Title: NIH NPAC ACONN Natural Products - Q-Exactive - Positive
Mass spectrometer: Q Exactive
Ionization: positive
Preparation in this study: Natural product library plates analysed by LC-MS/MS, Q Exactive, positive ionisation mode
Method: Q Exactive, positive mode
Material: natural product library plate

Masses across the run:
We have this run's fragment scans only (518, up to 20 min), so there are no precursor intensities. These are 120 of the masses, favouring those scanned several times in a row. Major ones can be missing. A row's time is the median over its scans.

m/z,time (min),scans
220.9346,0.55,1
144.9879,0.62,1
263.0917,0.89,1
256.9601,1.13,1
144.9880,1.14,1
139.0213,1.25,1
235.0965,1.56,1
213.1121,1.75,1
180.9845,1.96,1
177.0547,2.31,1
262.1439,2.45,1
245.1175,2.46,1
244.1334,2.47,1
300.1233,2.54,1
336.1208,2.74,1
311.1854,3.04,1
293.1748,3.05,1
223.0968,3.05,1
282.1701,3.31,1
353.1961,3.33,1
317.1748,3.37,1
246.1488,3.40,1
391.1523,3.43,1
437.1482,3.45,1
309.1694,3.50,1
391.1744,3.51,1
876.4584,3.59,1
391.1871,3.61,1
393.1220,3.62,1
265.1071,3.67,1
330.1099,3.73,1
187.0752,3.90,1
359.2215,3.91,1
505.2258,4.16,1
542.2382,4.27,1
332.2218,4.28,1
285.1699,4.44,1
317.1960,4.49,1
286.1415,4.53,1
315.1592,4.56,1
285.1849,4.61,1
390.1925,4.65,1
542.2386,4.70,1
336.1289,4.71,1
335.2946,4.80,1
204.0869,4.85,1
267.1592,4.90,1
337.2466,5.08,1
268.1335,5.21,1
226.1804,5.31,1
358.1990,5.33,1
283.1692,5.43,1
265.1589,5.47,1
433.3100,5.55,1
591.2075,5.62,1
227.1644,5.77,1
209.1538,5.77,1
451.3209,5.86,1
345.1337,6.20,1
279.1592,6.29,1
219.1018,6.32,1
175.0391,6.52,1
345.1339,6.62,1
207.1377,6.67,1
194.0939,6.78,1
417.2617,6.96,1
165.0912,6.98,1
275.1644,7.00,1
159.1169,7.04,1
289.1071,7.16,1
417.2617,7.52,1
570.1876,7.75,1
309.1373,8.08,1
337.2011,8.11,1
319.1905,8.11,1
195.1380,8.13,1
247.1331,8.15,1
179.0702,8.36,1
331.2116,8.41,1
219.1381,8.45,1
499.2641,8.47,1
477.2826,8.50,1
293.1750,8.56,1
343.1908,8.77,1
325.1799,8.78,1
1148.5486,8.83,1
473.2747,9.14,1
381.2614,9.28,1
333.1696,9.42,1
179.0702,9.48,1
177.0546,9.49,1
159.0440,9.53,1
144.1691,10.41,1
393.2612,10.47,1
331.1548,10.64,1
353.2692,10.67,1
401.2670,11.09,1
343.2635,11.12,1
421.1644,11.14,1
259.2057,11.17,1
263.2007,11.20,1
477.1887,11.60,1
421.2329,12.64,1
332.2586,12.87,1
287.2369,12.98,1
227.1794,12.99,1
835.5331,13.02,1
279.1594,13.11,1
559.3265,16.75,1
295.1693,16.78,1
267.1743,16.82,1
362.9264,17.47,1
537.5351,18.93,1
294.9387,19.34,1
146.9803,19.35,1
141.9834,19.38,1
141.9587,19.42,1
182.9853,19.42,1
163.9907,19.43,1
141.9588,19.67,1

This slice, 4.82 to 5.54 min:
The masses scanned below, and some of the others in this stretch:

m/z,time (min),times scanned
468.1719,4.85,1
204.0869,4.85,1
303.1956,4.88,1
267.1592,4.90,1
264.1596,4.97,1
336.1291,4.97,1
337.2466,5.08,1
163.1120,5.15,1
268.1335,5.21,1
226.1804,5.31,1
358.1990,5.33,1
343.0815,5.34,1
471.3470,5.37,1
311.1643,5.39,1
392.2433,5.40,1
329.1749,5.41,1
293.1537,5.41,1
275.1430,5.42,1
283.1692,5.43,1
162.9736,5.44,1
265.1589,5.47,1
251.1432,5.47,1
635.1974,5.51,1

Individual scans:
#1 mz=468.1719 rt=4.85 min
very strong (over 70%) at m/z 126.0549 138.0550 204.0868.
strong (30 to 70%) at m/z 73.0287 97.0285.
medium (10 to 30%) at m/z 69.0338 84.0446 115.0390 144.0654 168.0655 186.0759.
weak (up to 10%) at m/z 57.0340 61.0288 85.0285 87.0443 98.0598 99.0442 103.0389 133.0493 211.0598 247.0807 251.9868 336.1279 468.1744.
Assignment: The ion is C18H30NO13+. Confidence 0.97. Class: Organooxygen compounds.
Chance of each structure for C18H31NO14 [M+H-H2O]+: CC(=O)NC1C(O)OC(COC2OCC(O)C(O)C2OC2OCC(O)C(O)C2O)C(O)C1O, p=0.27 | CC(=O)NC1C(O)OC(COC2OCC(OC3OCC(O)C(O)C3O)C(O)C2O)C(O)C1O (in silico), p=0.03 | something else, p=0.70
Peaks: m/z 57.0340 C3H5O+ | m/z 61.0288 C2H5O2+ | m/z 69.0338 C4H5O+ | m/z 73.0287 C3H5O2+ | m/z 84.0446 C4H6NO+ | m/z 85.0285 C4H5O2+ | m/z 97.0285 C5H5O2+ | m/z 99.0442 C5H7O2+ | m/z 115.0390 C5H7O3+ | m/z 126.0549 C6H8NO2+ | m/z 138.0550 C7H8NO2+ | m/z 144.0654 C6H10NO3+ | m/z 168.0655 C8H10NO3+ | m/z 186.0759 C8H12NO4+ | m/z 204.0868 C8H14NO5+ | m/z 211.0598 C10H11O5+ | m/z 336.1279 C13H22NO9+ | m/z 468.1744 C18H30NO13+ precursor

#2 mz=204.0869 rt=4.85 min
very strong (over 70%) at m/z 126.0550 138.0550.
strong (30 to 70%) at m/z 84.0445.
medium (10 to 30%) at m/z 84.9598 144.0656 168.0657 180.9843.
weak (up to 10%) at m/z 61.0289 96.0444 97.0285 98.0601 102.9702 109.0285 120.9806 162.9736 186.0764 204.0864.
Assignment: The ion is C8H14NO5+. Confidence 1.00. Class: Organooxygen compounds.
Peaks: m/z 61.0289 C2H5O2+ | m/z 84.0445 C4H6NO+ | m/z 96.0444 C5H6NO+ | m/z 98.0601 C5H8NO+ | m/z 126.0550 C6H8NO2+ loss of C2H6O3 | m/z 138.0550 C7H8NO2+ | m/z 144.0656 C6H10NO3+ loss of C2H4O2 | m/z 168.0657 C8H10NO3+ loss of 2 H2O | m/z 186.0764 C8H12NO4+ loss of H2O | m/z 204.0864 C8H14NO5+ precursor

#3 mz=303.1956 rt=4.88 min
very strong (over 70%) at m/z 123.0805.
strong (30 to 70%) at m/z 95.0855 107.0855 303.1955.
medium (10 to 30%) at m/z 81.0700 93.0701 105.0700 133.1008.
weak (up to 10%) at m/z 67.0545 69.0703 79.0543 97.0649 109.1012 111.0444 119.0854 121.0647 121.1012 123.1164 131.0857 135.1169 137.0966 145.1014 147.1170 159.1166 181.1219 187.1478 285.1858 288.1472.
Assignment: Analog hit: Testolactone | CC12CCC3C(CCC4=CC(=O)C=CC43C)C1CCC(=O)O2 | [M+H]+ | delta +2.0157 | +H2. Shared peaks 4, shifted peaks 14. Likely C19H26O3, observed as [M+H]+. Treat the relationship as a lead only.
Peaks: m/z 67.0545 C5H7+ | m/z 69.0703 C5H9+ | m/z 79.0543 C6H7+ | m/z 81.0700 C6H9+ | m/z 93.0701 C7H9+ | m/z 95.0855 C7H11+ | m/z 97.0649 C6H9O+ | m/z 105.0700 C8H9+ | m/z 107.0855 C8H11+ | m/z 109.1012 C8H13+ | m/z 111.0444 C6H7O2+ | m/z 119.0854 C9H11+ | m/z 121.0647 C8H9O+ | m/z 121.1012 C9H13+ | m/z 123.0805 C8H11O+ | m/z 123.1164 C9H15+ | m/z 133.1008 C10H13+ | m/z 135.1169 C10H15+ | m/z 137.0966 C9H13O+ | m/z 145.1014 C11H13+ | m/z 147.1170 C11H15+ | m/z 303.1955 C19H27O3+ precursor

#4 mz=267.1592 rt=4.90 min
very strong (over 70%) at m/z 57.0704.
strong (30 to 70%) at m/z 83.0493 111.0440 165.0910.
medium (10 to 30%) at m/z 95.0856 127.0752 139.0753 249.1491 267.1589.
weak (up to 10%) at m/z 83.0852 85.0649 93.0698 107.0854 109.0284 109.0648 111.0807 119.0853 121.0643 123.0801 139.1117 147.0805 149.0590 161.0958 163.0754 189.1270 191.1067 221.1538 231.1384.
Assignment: The ion is C15H23O4+. Confidence 0.99.
Peaks: m/z 57.0704 C4H9+ | m/z 83.0493 C5H7O+ | m/z 83.0852 C6H11+ | m/z 85.0649 C5H9O+ | m/z 93.0698 C7H9+ | m/z 95.0856 C7H11+ | m/z 107.0854 C8H11+ | m/z 109.0284 C6H5O2+ | m/z 109.0648 C7H9O+ | m/z 111.0440 C6H7O2+ | m/z 111.0807 C7H11O+ | m/z 119.0853 C9H11+ | m/z 121.0643 C8H9O+ | m/z 123.0801 C8H11O+ | m/z 127.0752 C7H11O2+ | m/z 139.0753 C8H11O2+ | m/z 139.1117 C9H15O+ | m/z 147.0805 C10H11O+ | m/z 149.0590 C9H9O2+ | m/z 161.0958 C11H13O+ | m/z 163.0754 C10H11O2+ | m/z 165.0910 C10H13O2+ | m/z 189.1270 C13H17O+ loss of C2H6O3 | m/z 191.1067 C12H15O2+ loss of C3H8O2 | m/z 231.1384 C15H19O2+ loss of 2 H2O | m/z 249.1491 C15H21O3+ loss of H2O | m/z 267.1589 C15H23O4+ precursor

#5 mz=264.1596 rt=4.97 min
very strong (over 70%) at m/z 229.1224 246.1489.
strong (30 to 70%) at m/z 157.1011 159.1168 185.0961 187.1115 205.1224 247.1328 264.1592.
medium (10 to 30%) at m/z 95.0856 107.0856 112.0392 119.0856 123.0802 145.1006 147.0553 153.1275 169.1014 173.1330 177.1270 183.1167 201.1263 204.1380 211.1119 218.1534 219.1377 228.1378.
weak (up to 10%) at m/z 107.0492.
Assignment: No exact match. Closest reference: Cycloheximide, CC1CC(C)C(=O)C(C(O)CC2CC(=O)NC(=O)C2)C1 ([M+H]+ 282.1700), shifted by -18.0106 (-H2O). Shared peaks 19, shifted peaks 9. Ion formula C15H22NO3+. The formula is firmer than the structure.
Peaks: m/z 95.0856 C7H11+ | m/z 107.0856 C8H11+ | m/z 119.0856 C9H11+ | m/z 123.0802 C8H11O+ | m/z 145.1006 C11H13+ | m/z 157.1011 C12H13+ | m/z 159.1168 C12H15+ | m/z 169.1014 C13H13+ | m/z 173.1330 C13H17+ loss of C2H5NO3 | m/z 177.1270 C12H17O+ loss of C3H5NO2 | m/z 183.1167 C14H15+ | m/z 185.0961 C13H13O+ | m/z 187.1115 C13H15O+ loss of C2H7NO2 | m/z 204.1380 C13H18NO+ loss of C2H4O2 | m/z 205.1224 C13H17O2+ loss of C2H5NO | m/z 211.1119 C15H15O+ loss of 2 H2O + NH3 | m/z 218.1534 C14H20NO+ loss of CH2O2 | m/z 219.1377 C14H19O2+ loss of CH3NO | m/z 228.1378 C15H18NO+ loss of 2 H2O | m/z 229.1224 C15H17O2+ loss of H2O + NH3 | m/z 246.1489 C15H20NO2+ loss of H2O | m/z 247.1328 C15H19O3+ loss of NH3 | m/z 264.1592 C15H22NO3+ precursor

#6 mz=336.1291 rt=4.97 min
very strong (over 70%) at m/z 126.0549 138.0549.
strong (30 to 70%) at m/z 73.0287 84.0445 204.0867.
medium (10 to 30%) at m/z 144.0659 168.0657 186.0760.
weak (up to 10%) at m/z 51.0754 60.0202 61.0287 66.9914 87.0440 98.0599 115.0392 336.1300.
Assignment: The ion is C13H22NO9+. Confidence 1.00. Class: Organooxygen compounds.
Peaks: m/z 61.0287 C2H5O2+ | m/z 73.0287 C3H5O2+ | m/z 84.0445 C4H6NO+ | m/z 98.0599 C5H8NO+ | m/z 115.0392 C5H7O3+ | m/z 126.0549 C6H8NO2+ | m/z 138.0549 C7H8NO2+ | m/z 144.0659 C6H10NO3+ | m/z 168.0657 C8H10NO3+ | m/z 186.0760 C8H12NO4+ | m/z 204.0867 C8H14NO5+ | m/z 336.1300 C13H22NO9+ precursor

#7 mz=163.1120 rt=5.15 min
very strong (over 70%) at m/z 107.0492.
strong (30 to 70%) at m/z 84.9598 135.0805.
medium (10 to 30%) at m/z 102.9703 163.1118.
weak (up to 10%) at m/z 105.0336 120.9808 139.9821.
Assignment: The ion is C11H15O+. Confidence 0.99.
Peaks: m/z 105.0336 C7H5O+ loss of C4H10 | m/z 107.0492 C7H7O+ loss of C4H8 | m/z 135.0805 C9H11O+ loss of C2H4 | m/z 163.1118 C11H15O+ precursor

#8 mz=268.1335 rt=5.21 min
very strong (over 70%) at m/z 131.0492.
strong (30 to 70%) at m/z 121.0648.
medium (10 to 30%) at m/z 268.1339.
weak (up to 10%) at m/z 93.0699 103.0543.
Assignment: The ion is C17H18NO2+. Confidence 1.00. Class: Cinnamic acids and derivatives.
Peaks: m/z 103.0543 C8H7+ | m/z 121.0648 C8H9O+ | m/z 131.0492 C9H7O+ | m/z 268.1339 C17H18NO2+ precursor

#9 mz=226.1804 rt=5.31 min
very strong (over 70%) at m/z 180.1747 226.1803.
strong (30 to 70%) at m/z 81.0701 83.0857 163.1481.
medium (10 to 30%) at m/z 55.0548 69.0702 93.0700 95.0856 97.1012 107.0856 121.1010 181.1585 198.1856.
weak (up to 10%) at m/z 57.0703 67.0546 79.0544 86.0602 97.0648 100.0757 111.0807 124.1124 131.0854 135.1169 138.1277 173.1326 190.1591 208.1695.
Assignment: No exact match. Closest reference: FA 13:1;O2 ([M+H-H2O]+ 227.1642), shifted by -0.9840 (+HN -O). 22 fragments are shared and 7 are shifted. That gives C13H24NO2+. Probably O replaced by NH (such as acid to amide); the site is not known. The scaffold is a hypothesis.
Peaks: m/z 55.0548 C4H7+ | m/z 57.0703 C4H9+ | m/z 67.0546 C5H7+ | m/z 69.0702 C5H9+ | m/z 79.0544 C6H7+ | m/z 81.0701 C6H9+ | m/z 83.0857 C6H11+ | m/z 93.0700 C7H9+ | m/z 95.0856 C7H11+ | m/z 97.0648 C6H9O+ | m/z 97.1012 C7H13+ | m/z 100.0757 C5H10NO+ | m/z 107.0856 C8H11+ | m/z 111.0807 C7H11O+ | m/z 121.1010 C9H13+ | m/z 124.1124 C8H14N+ | m/z 135.1169 C10H15+ loss of C3H9NO2 | m/z 138.1277 C9H16N+ loss of C4H8O2 | m/z 163.1481 C12H19+ loss of CH5NO2 | m/z 180.1747 C12H22N+ loss of CH2O2 | m/z 181.1585 C12H21O+ loss of CH3NO | m/z 226.1803 C13H24NO2+ precursor

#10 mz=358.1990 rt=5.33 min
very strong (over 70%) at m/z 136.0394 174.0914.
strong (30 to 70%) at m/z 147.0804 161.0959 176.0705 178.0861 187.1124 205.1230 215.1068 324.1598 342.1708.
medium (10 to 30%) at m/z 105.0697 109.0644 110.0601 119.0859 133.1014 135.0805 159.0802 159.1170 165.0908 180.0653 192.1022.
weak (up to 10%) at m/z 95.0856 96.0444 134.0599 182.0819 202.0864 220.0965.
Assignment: Small ions: 159.1170 C12H15+, 135.0805 C9H11O+, 133.1014 C10H13+, 119.0859 C9H11+, 110.0601 C6H8NO+, 109.0644 C7H9O+, 105.0697 C8H9+, 96.0444 C5H6NO+, 95.0856 C7H11+.

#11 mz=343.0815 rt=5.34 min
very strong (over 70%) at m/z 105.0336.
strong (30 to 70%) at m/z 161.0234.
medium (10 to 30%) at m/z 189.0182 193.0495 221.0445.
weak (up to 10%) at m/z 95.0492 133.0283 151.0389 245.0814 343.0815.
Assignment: The ion is C18H15O7+. Confidence 0.92. Class: Benzene and substituted derivatives.
Chance of each structure for C18H16O8 [M+H-H2O]+: COC(=O)C1=COC(=O)C2C1C(=O)C(OC(=O)c1ccccc1)C2(C)O, p=0.13 | something else, p=0.87
Peaks: m/z 105.0336 C7H5O+ | m/z 133.0283 C8H5O2+ | m/z 161.0234 C9H5O3+ | m/z 193.0495 C10H9O4+ | m/z 221.0445 C11H9O5+ | m/z 343.0815 C18H15O7+ precursor

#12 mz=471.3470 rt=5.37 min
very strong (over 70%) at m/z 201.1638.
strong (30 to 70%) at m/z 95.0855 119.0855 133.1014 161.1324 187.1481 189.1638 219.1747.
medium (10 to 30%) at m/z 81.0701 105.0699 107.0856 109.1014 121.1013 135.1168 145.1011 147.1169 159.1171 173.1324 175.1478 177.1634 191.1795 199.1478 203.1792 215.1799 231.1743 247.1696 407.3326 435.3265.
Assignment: The ion is C30H47O4+. Confidence 1.00. Class: Prenol lipids.
Peaks: m/z 81.0701 C6H9+ | m/z 95.0855 C7H11+ | m/z 105.0699 C8H9+ | m/z 107.0856 C8H11+ | m/z 109.1014 C8H13+ | m/z 119.0855 C9H11+ | m/z 121.1013 C9H13+ | m/z 133.1014 C10H13+ | m/z 135.1168 C10H15+ | m/z 145.1011 C11H13+ | m/z 147.1169 C11H15+ | m/z 159.1171 C12H15+ | m/z 161.1324 C12H17+ | m/z 173.1324 C13H17+ | m/z 175.1478 C13H19+ | m/z 177.1634 C13H21+ | m/z 187.1481 C14H19+ | m/z 189.1638 C14H21+ | m/z 191.1795 C14H23+ | m/z 199.1478 C15H19+ | m/z 201.1638 C15H21+ | m/z 203.1792 C15H23+ | m/z 215.1799 C16H23+ | m/z 219.1747 C15H23O+ | m/z 231.1743 C16H23O+ | m/z 247.1696 C16H23O2+ | m/z 435.3265 C30H43O2+ loss of 2 H2O

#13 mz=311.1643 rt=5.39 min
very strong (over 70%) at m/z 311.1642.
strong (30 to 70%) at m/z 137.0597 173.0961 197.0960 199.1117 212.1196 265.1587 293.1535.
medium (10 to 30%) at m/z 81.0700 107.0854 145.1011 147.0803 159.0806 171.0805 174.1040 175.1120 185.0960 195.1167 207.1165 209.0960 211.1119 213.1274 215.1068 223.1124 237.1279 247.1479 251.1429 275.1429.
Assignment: The ion is C20H23O3+. Confidence 1.00.
Peaks: m/z 81.0700 C6H9+ | m/z 107.0854 C8H11+ | m/z 137.0597 C8H9O2+ | m/z 145.1011 C11H13+ | m/z 147.0803 C10H11O+ | m/z 159.0806 C11H11O+ | m/z 171.0805 C12H11O+ | m/z 173.0961 C12H13O+ | m/z 174.1040 C12H14O+• | m/z 175.1120 C12H15O+ | m/z 185.0960 C13H13O+ | m/z 195.1167 C15H15+ | m/z 197.0960 C14H13O+ | m/z 199.1117 C14H15O+ | m/z 207.1165 C16H15+ | m/z 209.0960 C15H13O+ | m/z 211.1119 C15H15O+ | m/z 212.1196 C15H16O+• | m/z 213.1274 C15H17O+ loss of C5H6O2 | m/z 215.1068 C14H15O2+ loss of C6H8O | m/z 223.1124 C16H15O+ loss of C4H8O2 | m/z 237.1279 C17H17O+ loss of C3H6O2 | m/z 247.1479 C19H19+ loss of CH2O2 + H2O | m/z 251.1429 C18H19O+ loss of C2H4O2 | m/z 265.1587 C19H21O+ loss of CH2O2 | m/z 275.1429 C20H19O+ loss of 2 H2O | m/z 293.1535 C20H21O2+ loss of H2O | m/z 311.1642 C20H23O3+ precursor

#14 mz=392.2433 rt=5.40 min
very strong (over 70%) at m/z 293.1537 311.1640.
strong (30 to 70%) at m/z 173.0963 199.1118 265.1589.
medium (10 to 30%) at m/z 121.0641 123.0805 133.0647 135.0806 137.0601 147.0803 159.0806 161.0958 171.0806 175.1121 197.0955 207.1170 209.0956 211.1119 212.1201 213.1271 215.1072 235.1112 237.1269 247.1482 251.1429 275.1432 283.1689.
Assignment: [M+NH4]+ of C22H30O5, probably methylprednisolone, CC1CC2C(C(O)CC3(C)C2CCC3(O)C(=O)CO)C2(C)C=CC(=O)C=C12. Confidence 0.72.
Chance of each structure for C22H30O5 [M+NH4]+: methylprednisolone, CC1CC2C(C(O)CC3(C)C2CCC3(O)C(=O)CO)C2(C)C=CC(=O)C=C12, p=0.72 | CC1CC2C3CCC4=CC(=O)C=CC4(C)C3C(O)CC2(C)C1(O)C(=O)CO, p=0.04 | something else, p=0.24
Peaks: m/z 121.0641 C8H9O+ | m/z 123.0805 C8H11O+ | m/z 133.0647 C9H9O+ | m/z 135.0806 C9H11O+ | m/z 137.0601 C8H9O2+ | m/z 147.0803 C10H11O+ | m/z 159.0806 C11H11O+ | m/z 161.0958 C11H13O+ | m/z 171.0806 C12H11O+ | m/z 173.0963 C12H13O+ | m/z 175.1121 C12H15O+ | m/z 197.0955 C14H13O+ | m/z 199.1118 C14H15O+ | m/z 207.1170 C16H15+ | m/z 209.0956 C15H13O+ | m/z 211.1119 C15H15O+ | m/z 212.1201 C15H16O+• | m/z 213.1271 C15H17O+ | m/z 215.1072 C14H15O2+ | m/z 247.1482 C19H19+ | m/z 265.1589 C19H21O+ | m/z 275.1432 C20H19O+ | m/z 283.1689 C19H23O2+ | m/z 293.1537 C20H21O2+ | m/z 311.1640 C20H23O3+

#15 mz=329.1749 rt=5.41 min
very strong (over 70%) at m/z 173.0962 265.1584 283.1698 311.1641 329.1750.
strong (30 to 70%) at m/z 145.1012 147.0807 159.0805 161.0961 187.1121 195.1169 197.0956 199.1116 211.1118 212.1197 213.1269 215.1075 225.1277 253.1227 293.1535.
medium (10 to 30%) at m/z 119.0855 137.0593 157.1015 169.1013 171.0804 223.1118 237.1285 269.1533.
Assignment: The ion is C20H25O4+. Confidence 0.99.
Peaks: m/z 119.0855 C9H11+ | m/z 137.0593 C8H9O2+ | m/z 145.1012 C11H13+ | m/z 147.0807 C10H11O+ | m/z 157.1015 C12H13+ | m/z 159.0805 C11H11O+ | m/z 161.0961 C11H13O+ | m/z 169.1013 C13H13+ | m/z 171.0804 C12H11O+ | m/z 173.0962 C12H13O+ | m/z 187.1121 C13H15O+ | m/z 195.1169 C15H15+ | m/z 197.0956 C14H13O+ | m/z 199.1116 C14H15O+ | m/z 211.1118 C15H15O+ | m/z 212.1197 C15H16O+• | m/z 213.1269 C15H17O+ | m/z 215.1075 C14H15O2+ | m/z 223.1118 C16H15O+ | m/z 225.1277 C16H17O+ | m/z 253.1227 C17H17O2+ loss of C3H8O2 | m/z 265.1584 C19H21O+ loss of CH2O2 + H2O | m/z 269.1533 C18H21O2+ loss of C2H4O2 | m/z 283.1698 C19H23O2+ loss of CH2O2 | m/z 293.1535 C20H21O2+ loss of 2 H2O | m/z 311.1641 C20H23O3+ loss of H2O | m/z 329.1750 C20H25O4+ precursor

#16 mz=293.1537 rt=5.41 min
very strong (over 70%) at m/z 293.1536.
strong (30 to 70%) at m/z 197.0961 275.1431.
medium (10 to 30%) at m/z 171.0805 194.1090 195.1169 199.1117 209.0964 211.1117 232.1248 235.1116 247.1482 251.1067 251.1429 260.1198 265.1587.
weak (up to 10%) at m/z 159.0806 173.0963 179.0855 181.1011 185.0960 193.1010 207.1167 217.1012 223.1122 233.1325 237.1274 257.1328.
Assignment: The ion is C20H21O2+. Confidence 0.99.
Peaks: m/z 159.0806 C11H11O+ | m/z 171.0805 C12H11O+ | m/z 173.0963 C12H13O+ | m/z 179.0855 C14H11+ | m/z 181.1011 C14H13+ | m/z 185.0960 C13H13O+ | m/z 193.1010 C15H13+ | m/z 194.1090 C15H14+• | m/z 195.1169 C15H15+ loss of C5H6O2 | m/z 197.0961 C14H13O+ loss of C6H8O | m/z 199.1117 C14H15O+ loss of C6H6O | m/z 207.1167 C16H15+ loss of C4H6O2 | m/z 209.0964 C15H13O+ loss of C5H8O | m/z 211.1117 C15H15O+ loss of C5H6O | m/z 217.1012 C17H13+ loss of C3H8O2 | m/z 223.1122 C16H15O+ loss of C4H6O | m/z 232.1248 C18H16+• | m/z 233.1325 C18H17+ loss of C2H4O2 | m/z 235.1116 C17H15O+ loss of C3H6O | m/z 237.1274 C17H17O+ loss of C3H4O | m/z 247.1482 C19H19+ loss of CH2O2 | m/z 251.1067 C17H15O2+ loss of C3H6 | m/z 251.1429 C18H19O+ loss of C2H2O | m/z 257.1328 C20H17+ loss of 2 H2O | m/z 260.1198 C19H16O+• | m/z 265.1587 C19H21O+ loss of CO | m/z 275.1431 C20H19O+ loss of H2O | m/z 293.1536 C20H21O2+ precursor

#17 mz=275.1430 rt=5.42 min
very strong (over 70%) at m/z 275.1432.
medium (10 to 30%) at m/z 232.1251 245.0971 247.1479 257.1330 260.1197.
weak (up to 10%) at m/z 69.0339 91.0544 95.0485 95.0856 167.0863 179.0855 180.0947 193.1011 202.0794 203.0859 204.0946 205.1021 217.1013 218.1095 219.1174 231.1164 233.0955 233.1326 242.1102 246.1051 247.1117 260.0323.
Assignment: The ion is C20H19O+. Confidence 0.99.
Peaks: m/z 69.0339 C4H5O+ | m/z 91.0544 C7H7+ | m/z 95.0485 C6H7O+ | m/z 95.0856 C7H11+ | m/z 167.0863 C13H11+ | m/z 179.0855 C14H11+ loss of C6H8O | m/z 193.1011 C15H13+ loss of C5H6O | m/z 203.0859 C16H11+ loss of C4H8O | m/z 205.1021 C16H13+ loss of C4H6O | m/z 217.1013 C17H13+ loss of C3H6O | m/z 218.1095 C17H14+• | m/z 219.1174 C17H15+ loss of C3H4O | m/z 231.1164 C18H15+ loss of C2H4O | m/z 232.1251 C18H16+• | m/z 233.0955 C17H13O+ loss of C3H6 | m/z 233.1326 C18H17+ loss of C2H2O | m/z 245.0971 C18H13O+ loss of C2H6 | m/z 247.1117 C18H15O+ loss of C2H4 | m/z 247.1479 C19H19+ loss of CO | m/z 257.1330 C20H17+ loss of H2O | m/z 260.1197 C19H16O+• | m/z 275.1432 C20H19O+ precursor

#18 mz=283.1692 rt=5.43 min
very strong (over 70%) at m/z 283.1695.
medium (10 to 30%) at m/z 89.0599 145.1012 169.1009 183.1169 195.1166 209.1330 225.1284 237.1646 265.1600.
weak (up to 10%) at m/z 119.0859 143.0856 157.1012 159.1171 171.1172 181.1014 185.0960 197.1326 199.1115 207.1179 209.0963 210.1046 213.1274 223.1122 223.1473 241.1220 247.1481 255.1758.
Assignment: The ion is C19H23O2+. Confidence 1.00.
Peaks: m/z 119.0859 C9H11+ | m/z 143.0856 C11H11+ | m/z 145.1012 C11H13+ | m/z 157.1012 C12H13+ | m/z 159.1171 C12H15+ | m/z 169.1009 C13H13+ | m/z 171.1172 C13H15+ | m/z 181.1014 C14H13+ | m/z 183.1169 C14H15+ | m/z 185.0960 C13H13O+ loss of C6H10O | m/z 195.1166 C15H15+ loss of C4H8O2 | m/z 197.1326 C15H17+ loss of C4H6O2 | m/z 199.1115 C14H15O+ loss of C5H8O | m/z 209.0963 C15H13O+ loss of C4H10O | m/z 209.1330 C16H17+ loss of C3H6O2 | m/z 210.1046 C15H14O+• | m/z 213.1274 C15H17O+ loss of C4H6O | m/z 223.1122 C16H15O+ loss of C3H8O | m/z 223.1473 C17H19+ loss of C2H4O2 | m/z 225.1284 C16H17O+ loss of C3H6O | m/z 237.1646 C18H21+ loss of CH2O2 | m/z 241.1220 C16H17O2+ loss of C3H6 | m/z 247.1481 C19H19+ loss of 2 H2O | m/z 283.1695 C19H23O2+ precursor

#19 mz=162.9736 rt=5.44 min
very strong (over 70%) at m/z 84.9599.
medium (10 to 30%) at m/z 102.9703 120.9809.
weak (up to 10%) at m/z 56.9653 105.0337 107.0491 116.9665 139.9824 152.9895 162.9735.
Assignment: Probably not a sample metabolite as such: calcium adduct ion, CaC3H7O3S+. Confidence 0.65.

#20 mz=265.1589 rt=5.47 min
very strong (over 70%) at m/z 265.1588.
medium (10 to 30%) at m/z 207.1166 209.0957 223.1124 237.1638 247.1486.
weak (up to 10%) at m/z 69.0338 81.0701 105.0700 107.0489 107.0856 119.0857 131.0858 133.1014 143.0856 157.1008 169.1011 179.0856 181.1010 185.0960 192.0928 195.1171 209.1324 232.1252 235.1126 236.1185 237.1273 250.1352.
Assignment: The ion is C19H21O+. Confidence 0.98.
Peaks: m/z 69.0338 C4H5O+ | m/z 81.0701 C6H9+ | m/z 105.0700 C8H9+ | m/z 107.0489 C7H7O+ | m/z 107.0856 C8H11+ | m/z 119.0857 C9H11+ | m/z 131.0858 C10H11+ | m/z 133.1014 C10H13+ | m/z 143.0856 C11H11+ | m/z 157.1008 C12H13+ | m/z 169.1011 C13H13+ loss of C6H8O | m/z 179.0856 C14H11+ loss of C5H10O | m/z 181.1010 C14H13+ loss of C5H8O | m/z 185.0960 C13H13O+ loss of C6H8 | m/z 192.0928 C15H12+• | m/z 195.1171 C15H15+ loss of C4H6O | m/z 207.1166 C16H15+ loss of C3H6O | m/z 209.0957 C15H13O+ loss of C4H8 | m/z 209.1324 C16H17+ loss of C3H4O | m/z 223.1124 C16H15O+ loss of C3H6 | m/z 232.1252 C18H16+• | m/z 235.1126 C17H15O+ loss of C2H6 | m/z 237.1273 C17H17O+ loss of C2H4 | m/z 237.1638 C18H21+ loss of CO | m/z 247.1486 C19H19+ loss of H2O | m/z 250.1352 C18H18O+• | m/z 265.1588 C19H21O+ precursor

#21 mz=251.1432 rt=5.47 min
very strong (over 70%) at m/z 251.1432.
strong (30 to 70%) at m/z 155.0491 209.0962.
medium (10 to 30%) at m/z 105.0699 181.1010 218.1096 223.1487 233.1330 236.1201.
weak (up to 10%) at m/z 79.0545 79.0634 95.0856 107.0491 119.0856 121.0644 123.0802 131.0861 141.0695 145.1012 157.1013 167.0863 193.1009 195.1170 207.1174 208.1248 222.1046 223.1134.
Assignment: The ion is C18H19O+. Confidence 0.97.
Peaks: m/z 79.0545 C6H7+ | m/z 95.0856 C7H11+ | m/z 105.0699 C8H9+ | m/z 107.0491 C7H7O+ | m/z 119.0856 C9H11+ | m/z 121.0644 C8H9O+ | m/z 123.0802 C8H11O+ | m/z 131.0861 C10H11+ | m/z 141.0695 C11H9+ | m/z 145.1012 C11H13+ | m/z 155.0491 C11H7O+ loss of C7H12 | m/z 157.1013 C12H13+ loss of C6H6O | m/z 167.0863 C13H11+ loss of C5H8O | m/z 181.1010 C14H13+ loss of C4H6O | m/z 193.1009 C15H13+ loss of C3H6O | m/z 195.1170 C15H15+ loss of C3H4O | m/z 207.1174 C16H15+ loss of C2H4O | m/z 209.0962 C15H13O+ loss of C3H6 | m/z 218.1096 C17H14+• | m/z 223.1487 C17H19+ loss of CO | m/z 233.1330 C18H17+ loss of H2O | m/z 236.1201 C17H16O+• | m/z 251.1432 C18H19O+ precursor

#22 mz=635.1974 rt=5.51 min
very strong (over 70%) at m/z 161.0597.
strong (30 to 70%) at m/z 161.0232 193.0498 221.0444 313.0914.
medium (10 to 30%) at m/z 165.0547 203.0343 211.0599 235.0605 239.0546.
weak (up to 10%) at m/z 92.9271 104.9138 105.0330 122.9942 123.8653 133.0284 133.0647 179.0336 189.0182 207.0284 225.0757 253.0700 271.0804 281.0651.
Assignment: Best ion formula, uncertain: C30H35O15+. Confidence 0.78.
Peaks: m/z 133.0284 C8H5O2+ | m/z 133.0647 C9H9O+ | m/z 161.0232 C9H5O3+ | m/z 161.0597 C10H9O2+ | m/z 165.0547 C9H9O3+ | m/z 179.0336 C9H7O4+ | m/z 193.0498 C10H9O4+ | m/z 203.0343 C11H7O4+ | m/z 207.0284 C10H7O5+ | m/z 211.0599 C10H11O5+ | m/z 221.0444 C11H9O5+ | m/z 225.0757 C11H13O5+ | m/z 235.0605 C12H11O5+ | m/z 239.0546 C11H11O6+ | m/z 253.0700 C12H13O6+ | m/z 281.0651 C13H13O7+ | m/z 313.0914 C14H17O8+

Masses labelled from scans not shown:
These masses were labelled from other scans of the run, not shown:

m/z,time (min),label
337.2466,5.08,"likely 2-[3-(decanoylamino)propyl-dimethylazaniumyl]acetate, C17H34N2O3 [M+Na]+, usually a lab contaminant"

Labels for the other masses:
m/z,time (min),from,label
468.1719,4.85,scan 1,C18H30NO13+
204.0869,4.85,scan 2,C8H14NO5+
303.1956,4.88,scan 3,probably C19H26O3 [M+H]+
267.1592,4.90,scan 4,C15H23O4+
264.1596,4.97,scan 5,C15H22NO3+
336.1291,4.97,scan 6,C13H22NO9+
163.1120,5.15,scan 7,C11H15O+
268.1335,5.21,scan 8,C17H18NO2+
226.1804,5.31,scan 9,C13H24NO2+
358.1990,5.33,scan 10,unassigned
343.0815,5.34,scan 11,C18H15O7+
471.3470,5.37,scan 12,C30H47O4+
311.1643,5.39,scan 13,C20H23O3+
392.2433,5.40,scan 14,"likely methylprednisolone, C22H30O5 [M+NH4]+"
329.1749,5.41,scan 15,C20H25O4+
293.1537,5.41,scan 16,C20H21O2+
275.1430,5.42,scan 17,C20H19O+
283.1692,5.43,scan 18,C19H23O2+
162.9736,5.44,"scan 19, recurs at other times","probably a calcium adduct ion (perhaps background, or a peak's tail)"
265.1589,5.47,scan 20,C19H21O+
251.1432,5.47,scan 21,C18H19O+
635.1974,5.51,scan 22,tentatively C30H35O15+